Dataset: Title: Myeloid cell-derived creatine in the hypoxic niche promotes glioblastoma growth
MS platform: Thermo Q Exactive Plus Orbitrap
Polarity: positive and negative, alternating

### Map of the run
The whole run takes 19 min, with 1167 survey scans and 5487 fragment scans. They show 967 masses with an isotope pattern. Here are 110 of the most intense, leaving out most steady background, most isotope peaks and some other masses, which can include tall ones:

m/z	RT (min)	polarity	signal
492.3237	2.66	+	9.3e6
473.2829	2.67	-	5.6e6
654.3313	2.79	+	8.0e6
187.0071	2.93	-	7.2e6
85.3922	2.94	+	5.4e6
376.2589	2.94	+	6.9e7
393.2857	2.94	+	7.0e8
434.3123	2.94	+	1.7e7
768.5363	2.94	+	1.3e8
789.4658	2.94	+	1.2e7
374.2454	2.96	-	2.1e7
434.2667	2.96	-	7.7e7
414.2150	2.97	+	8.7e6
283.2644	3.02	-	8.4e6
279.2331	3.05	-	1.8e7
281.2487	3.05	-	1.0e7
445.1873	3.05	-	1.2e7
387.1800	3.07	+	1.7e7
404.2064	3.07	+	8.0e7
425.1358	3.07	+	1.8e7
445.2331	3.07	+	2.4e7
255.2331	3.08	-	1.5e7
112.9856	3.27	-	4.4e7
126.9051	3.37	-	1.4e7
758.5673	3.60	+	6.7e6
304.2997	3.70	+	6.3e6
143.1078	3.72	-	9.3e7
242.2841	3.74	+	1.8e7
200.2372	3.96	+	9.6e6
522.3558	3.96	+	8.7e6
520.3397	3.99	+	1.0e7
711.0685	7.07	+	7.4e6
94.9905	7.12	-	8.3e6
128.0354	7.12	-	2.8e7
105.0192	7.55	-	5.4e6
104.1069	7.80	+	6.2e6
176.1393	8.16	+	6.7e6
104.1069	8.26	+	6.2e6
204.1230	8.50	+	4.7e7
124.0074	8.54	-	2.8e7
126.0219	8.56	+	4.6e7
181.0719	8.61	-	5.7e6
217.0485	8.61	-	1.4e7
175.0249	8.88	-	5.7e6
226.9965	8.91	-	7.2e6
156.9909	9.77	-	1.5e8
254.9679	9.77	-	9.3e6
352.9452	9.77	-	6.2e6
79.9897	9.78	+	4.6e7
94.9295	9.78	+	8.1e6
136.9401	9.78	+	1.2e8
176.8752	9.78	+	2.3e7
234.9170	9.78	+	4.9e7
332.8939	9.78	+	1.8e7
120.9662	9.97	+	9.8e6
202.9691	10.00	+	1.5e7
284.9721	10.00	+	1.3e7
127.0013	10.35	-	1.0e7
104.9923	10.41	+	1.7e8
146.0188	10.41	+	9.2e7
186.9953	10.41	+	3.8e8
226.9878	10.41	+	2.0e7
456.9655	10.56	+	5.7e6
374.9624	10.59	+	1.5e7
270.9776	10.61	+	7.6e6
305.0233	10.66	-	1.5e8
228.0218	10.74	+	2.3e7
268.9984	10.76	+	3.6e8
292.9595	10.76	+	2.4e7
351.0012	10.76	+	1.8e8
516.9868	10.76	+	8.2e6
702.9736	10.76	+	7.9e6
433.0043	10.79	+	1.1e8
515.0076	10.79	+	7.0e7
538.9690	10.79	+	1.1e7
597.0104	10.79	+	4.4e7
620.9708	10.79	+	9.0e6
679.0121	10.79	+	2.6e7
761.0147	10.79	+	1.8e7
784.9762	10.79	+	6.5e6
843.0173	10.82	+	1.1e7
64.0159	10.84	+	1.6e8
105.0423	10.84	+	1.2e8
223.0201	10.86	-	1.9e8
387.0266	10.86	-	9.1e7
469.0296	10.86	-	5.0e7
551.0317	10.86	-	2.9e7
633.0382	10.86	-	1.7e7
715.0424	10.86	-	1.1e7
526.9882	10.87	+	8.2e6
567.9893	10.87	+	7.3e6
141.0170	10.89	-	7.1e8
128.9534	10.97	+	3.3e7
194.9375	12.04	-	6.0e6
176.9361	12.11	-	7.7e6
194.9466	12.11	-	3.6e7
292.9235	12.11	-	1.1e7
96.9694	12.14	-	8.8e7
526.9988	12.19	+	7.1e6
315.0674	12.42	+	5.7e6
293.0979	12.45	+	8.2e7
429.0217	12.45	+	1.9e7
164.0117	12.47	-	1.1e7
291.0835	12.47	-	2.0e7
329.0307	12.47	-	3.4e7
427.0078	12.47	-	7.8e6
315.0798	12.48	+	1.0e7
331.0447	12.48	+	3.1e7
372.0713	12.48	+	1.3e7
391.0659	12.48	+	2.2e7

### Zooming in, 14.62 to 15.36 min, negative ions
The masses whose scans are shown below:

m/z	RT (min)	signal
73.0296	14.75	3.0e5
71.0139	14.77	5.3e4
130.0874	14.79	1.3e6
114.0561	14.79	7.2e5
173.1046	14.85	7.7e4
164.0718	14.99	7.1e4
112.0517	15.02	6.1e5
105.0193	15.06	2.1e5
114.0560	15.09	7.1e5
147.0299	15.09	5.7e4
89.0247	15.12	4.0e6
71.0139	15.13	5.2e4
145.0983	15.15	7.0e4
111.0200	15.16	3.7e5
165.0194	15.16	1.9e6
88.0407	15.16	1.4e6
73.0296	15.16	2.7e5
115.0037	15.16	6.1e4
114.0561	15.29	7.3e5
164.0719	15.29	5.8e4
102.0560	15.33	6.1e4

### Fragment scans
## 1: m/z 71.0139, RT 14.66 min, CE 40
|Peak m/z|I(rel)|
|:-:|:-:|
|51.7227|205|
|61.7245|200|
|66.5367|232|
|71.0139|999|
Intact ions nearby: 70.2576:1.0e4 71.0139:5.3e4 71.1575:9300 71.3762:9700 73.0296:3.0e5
Ion formula C3H3O2-; adduct and structure open. Possibly formed in the source.

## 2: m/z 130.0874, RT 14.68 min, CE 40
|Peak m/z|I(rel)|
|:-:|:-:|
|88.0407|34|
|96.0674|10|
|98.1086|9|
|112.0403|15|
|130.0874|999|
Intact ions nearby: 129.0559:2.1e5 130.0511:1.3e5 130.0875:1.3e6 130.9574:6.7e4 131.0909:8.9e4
Ion formula C6H12NO2-; adduct and structure open.

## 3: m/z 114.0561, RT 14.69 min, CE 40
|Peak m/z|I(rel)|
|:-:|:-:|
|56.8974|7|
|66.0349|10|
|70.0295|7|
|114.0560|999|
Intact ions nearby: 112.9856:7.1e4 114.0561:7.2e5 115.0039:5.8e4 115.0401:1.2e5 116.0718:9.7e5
Ion C5H8NO2-, likely [M-H]- of C5H9NO2; structure open. Estimated probability 0.89.
Chance of each structure for C5H9NO2 [M-H]-: N-(3-oxo-propylidenyl)-ethanolamine, O=CCC=NCCO (0.28) | other (0.72)
Assigned peaks: 66.0349: C4H4N- | 70.0295: C3H4NO- | 114.0560: precursor

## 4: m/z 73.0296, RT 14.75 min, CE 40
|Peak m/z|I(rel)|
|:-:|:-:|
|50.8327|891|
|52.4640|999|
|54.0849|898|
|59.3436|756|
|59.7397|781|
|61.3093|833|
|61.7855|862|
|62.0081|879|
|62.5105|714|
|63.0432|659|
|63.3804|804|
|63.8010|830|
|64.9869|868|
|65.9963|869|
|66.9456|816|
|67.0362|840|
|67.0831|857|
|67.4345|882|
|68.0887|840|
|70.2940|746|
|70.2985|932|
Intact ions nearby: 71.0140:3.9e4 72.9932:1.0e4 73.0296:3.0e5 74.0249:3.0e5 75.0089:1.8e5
Ion formula C3H5O2-; adduct and structure open. Possibly formed in the source. Much of the strong signal is not assigned to this ion.

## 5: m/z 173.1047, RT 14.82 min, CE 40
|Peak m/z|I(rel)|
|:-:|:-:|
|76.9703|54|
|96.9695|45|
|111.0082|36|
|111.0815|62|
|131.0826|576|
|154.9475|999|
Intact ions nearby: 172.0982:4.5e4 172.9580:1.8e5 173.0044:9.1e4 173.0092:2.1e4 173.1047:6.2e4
Best ion formula, uncertain: C6H13N4O2-. A better scan would help confirm this. Much of the strong signal is not assigned to this ion. The spectrum may be mixed.

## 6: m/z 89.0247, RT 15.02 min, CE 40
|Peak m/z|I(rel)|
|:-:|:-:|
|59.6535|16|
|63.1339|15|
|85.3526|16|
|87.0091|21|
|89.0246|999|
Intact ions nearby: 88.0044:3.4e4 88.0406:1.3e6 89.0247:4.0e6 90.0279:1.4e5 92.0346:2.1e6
Ion formula C3H5O3-; adduct and structure open. A better scan would help confirm this.

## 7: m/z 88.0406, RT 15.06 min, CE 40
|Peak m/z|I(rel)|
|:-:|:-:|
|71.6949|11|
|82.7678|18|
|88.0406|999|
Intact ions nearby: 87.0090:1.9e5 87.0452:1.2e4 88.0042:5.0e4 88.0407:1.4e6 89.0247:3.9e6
Ion formula C3H6NO2-; adduct and structure open. Possibly formed in the source.

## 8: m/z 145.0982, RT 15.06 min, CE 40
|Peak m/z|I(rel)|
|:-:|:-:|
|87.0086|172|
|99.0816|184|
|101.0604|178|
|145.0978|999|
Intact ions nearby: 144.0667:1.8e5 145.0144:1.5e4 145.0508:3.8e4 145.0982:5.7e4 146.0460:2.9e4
Ion C6H13N2O2-, likely [M-H]- of C6H14N2O2; structure open. The spectrum may be mixed.

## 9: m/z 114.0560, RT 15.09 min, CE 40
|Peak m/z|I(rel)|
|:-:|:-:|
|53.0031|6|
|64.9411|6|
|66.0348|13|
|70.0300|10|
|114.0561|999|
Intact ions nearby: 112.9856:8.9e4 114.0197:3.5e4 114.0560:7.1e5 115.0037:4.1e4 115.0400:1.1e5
Ion C5H8NO2-, likely [M-H]- of C5H9NO2; structure open. Estimated probability 0.88.
Chance of each structure for C5H9NO2 [M-H]-: N-(3-oxo-propylidenyl)-ethanolamine, O=CCC=NCCO (0.26) | other (0.74)
Assigned peaks: 53.0031: C3HO- | 66.0348: C4H4N- | 70.0300: C3H4NO- | 114.0561: precursor

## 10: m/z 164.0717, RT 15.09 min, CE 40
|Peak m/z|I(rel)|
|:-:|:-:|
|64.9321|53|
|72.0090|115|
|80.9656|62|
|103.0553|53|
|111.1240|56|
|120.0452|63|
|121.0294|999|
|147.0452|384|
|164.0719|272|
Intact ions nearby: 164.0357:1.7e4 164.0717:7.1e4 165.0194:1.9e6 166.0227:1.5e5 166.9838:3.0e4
Tentatively Phenylalanine, NC(Cc1ccccc1)C(=O)O (C9H11NO2, [M-H]-). Estimated probability 0.54.
Chance of each structure for C9H11NO2 [M-H]-: Phenylalanine, NC(Cc1ccccc1)C(=O)O (0.54) | other (0.46)
Assigned peaks: 72.0090: C2H2NO2- | 103.0553: C8H7- | 120.0452: C7H6NO- | 121.0294: C7H5O2- | 147.0452: C9H7O2- | 164.0719: precursor

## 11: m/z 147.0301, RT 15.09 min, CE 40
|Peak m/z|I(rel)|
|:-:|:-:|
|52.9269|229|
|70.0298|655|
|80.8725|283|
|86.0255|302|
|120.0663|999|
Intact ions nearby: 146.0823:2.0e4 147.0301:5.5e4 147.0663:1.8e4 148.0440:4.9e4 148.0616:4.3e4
Ion formula C5H7O5-; adduct and structure open. A better scan would help confirm this. Much of the strong signal is not assigned to this ion.

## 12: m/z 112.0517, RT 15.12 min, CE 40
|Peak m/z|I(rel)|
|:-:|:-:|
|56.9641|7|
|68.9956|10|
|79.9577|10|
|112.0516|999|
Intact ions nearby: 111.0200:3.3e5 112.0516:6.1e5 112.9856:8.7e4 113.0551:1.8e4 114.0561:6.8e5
Best ion formula, uncertain: C4H6N3O-.

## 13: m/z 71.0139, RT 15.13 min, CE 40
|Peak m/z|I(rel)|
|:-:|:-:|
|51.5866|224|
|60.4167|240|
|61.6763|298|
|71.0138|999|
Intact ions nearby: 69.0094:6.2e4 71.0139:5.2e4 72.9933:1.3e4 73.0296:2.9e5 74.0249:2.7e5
Ion formula C3H3O2-; adduct and structure open. Possibly formed in the source.

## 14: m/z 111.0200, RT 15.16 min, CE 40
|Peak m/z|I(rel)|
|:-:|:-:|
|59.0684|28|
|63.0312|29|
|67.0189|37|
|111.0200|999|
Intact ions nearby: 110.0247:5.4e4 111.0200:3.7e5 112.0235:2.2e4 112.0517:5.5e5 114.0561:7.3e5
Ion formula C4H3N2O2-; adduct and structure open.

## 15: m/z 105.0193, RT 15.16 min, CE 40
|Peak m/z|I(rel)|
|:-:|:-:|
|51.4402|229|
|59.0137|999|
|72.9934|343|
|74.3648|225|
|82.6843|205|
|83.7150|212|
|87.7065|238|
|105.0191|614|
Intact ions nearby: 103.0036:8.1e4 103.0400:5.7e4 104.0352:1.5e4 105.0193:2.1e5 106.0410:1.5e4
Ion formula C3H5O4-; adduct and structure open. Estimated probability 1.00. Likely class: Organooxygen compounds.
Assigned peaks: 59.0137: C2H3O2- | 72.9934: C2HO3- | 105.0191: precursor

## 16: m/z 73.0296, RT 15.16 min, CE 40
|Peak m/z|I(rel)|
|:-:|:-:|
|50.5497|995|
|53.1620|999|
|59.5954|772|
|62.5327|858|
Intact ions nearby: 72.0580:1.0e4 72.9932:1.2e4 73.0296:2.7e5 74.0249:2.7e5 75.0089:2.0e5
Best ion formula, uncertain: C3H5O2-. Possibly formed in the source. Much of the strong signal is not assigned to this ion.

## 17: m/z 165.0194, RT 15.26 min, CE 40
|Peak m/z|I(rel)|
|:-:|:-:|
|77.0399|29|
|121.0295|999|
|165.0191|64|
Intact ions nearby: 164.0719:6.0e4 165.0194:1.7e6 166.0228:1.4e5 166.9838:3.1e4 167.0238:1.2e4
Ion C8H5O4-, likely [M-H]- of C8H6O4; structure open. Estimated probability 0.97.
Assigned peaks: 121.0295: C7H5O2- | 165.0191: precursor

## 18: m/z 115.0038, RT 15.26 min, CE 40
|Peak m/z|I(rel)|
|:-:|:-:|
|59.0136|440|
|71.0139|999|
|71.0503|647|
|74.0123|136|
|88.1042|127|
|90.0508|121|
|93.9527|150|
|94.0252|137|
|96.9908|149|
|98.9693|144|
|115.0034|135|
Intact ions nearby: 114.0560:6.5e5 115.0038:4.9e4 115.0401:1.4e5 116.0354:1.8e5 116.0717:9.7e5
Ion formula C4H3O4-; adduct and structure open. This ion alone may not settle the call. The spectrum may be mixed.

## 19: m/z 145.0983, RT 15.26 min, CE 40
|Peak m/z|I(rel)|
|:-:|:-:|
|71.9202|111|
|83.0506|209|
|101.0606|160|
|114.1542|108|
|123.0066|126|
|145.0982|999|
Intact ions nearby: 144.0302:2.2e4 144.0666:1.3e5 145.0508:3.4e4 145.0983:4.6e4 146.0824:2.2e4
Ion C6H13N2O2-, likely [M-H]- of C6H14N2O2; structure open. Estimated probability 0.78.
Assigned peaks: 83.0506: C5H7O- | 101.0606: C5H9O2- | 145.0982: precursor

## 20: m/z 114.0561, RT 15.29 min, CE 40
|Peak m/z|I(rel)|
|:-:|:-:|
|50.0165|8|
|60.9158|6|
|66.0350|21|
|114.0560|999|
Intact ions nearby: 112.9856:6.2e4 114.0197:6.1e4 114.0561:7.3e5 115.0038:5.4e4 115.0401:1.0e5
Ion C5H8NO2-, likely [M-H]- of C5H9NO2; structure open. Estimated probability 0.89.
Assigned peaks: 50.0165: C4H2-• | 66.0350: C4H4N- | 114.0560: precursor

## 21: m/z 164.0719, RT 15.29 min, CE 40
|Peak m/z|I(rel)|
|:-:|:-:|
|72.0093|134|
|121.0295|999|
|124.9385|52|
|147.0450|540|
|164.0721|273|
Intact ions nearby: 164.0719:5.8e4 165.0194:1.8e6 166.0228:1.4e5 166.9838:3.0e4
Tentatively Phenylalanine, NC(Cc1ccccc1)C(=O)O (C9H11NO2, [M-H]-). Estimated probability 0.54.
Chance of each structure for C9H11NO2 [M-H]-: Phenylalanine, NC(Cc1ccccc1)C(=O)O (0.54) | other (0.46)
Assigned peaks: 72.0093: C2H2NO2- | 121.0295: C7H5O2- | 147.0450: C9H7O2- | 164.0721: precursor

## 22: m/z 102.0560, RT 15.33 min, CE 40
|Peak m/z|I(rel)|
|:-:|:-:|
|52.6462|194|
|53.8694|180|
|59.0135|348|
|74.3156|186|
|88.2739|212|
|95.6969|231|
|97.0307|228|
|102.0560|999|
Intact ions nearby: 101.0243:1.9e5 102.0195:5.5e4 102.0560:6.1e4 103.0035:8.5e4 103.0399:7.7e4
Ion formula C4H8NO2-; adduct and structure open. A better scan would help confirm this.

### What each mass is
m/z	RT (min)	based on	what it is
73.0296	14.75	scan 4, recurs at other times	probably C3H5O2- (the spectrum may be mixed) (perhaps background, or a peak's tail)
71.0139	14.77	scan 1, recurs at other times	probably C3H3O2- (perhaps background, or a peak's tail)
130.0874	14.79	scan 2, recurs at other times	probably C6H12NO2- (perhaps background, or a peak's tail)
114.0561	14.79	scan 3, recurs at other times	probably C5H9NO2 [M-H]- (perhaps background, or a peak's tail)
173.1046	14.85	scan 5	tentatively C6H13N4O2- (the spectrum may be mixed)
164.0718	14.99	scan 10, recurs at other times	tentatively Phenylalanine, C9H11NO2 [M-H]- (perhaps background, or a peak's tail)
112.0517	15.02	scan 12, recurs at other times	tentatively C4H6N3O- (perhaps background, or a peak's tail)
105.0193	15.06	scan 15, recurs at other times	C3H5O4- (perhaps background, or a peak's tail)
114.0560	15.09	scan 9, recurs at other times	probably C5H9NO2 [M-H]- (perhaps background, or a peak's tail)
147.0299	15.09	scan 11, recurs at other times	probably C5H7O5- (the spectrum may be mixed) (perhaps background, or a peak's tail)
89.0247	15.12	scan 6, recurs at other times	probably C3H5O3- (perhaps background, or a peak's tail)
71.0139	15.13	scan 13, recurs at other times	probably C3H3O2- (perhaps background, or a peak's tail)
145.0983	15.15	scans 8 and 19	probably C6H14N2O2 [M-H]- (the spectrum may be mixed)
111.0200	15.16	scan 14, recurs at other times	probably C4H3N2O2- (perhaps background, or a peak's tail)
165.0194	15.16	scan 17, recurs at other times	probably C8H6O4 [M-H]- (perhaps background, or a peak's tail)
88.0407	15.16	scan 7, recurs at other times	probably C3H6NO2- (perhaps background, or a peak's tail)
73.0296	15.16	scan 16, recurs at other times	tentatively C3H5O2- (the spectrum may be mixed) (perhaps background, or a peak's tail)
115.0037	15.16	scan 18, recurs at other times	probably C4H3O4- (the spectrum may be mixed) (perhaps background, or a peak's tail)
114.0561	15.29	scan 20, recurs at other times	probably C5H9NO2 [M-H]- (perhaps background, or a peak's tail)
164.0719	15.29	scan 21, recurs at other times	tentatively Phenylalanine, C9H11NO2 [M-H]- (perhaps background, or a peak's tail)
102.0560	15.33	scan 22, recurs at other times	probably C4H8NO2- (perhaps background, or a peak's tail)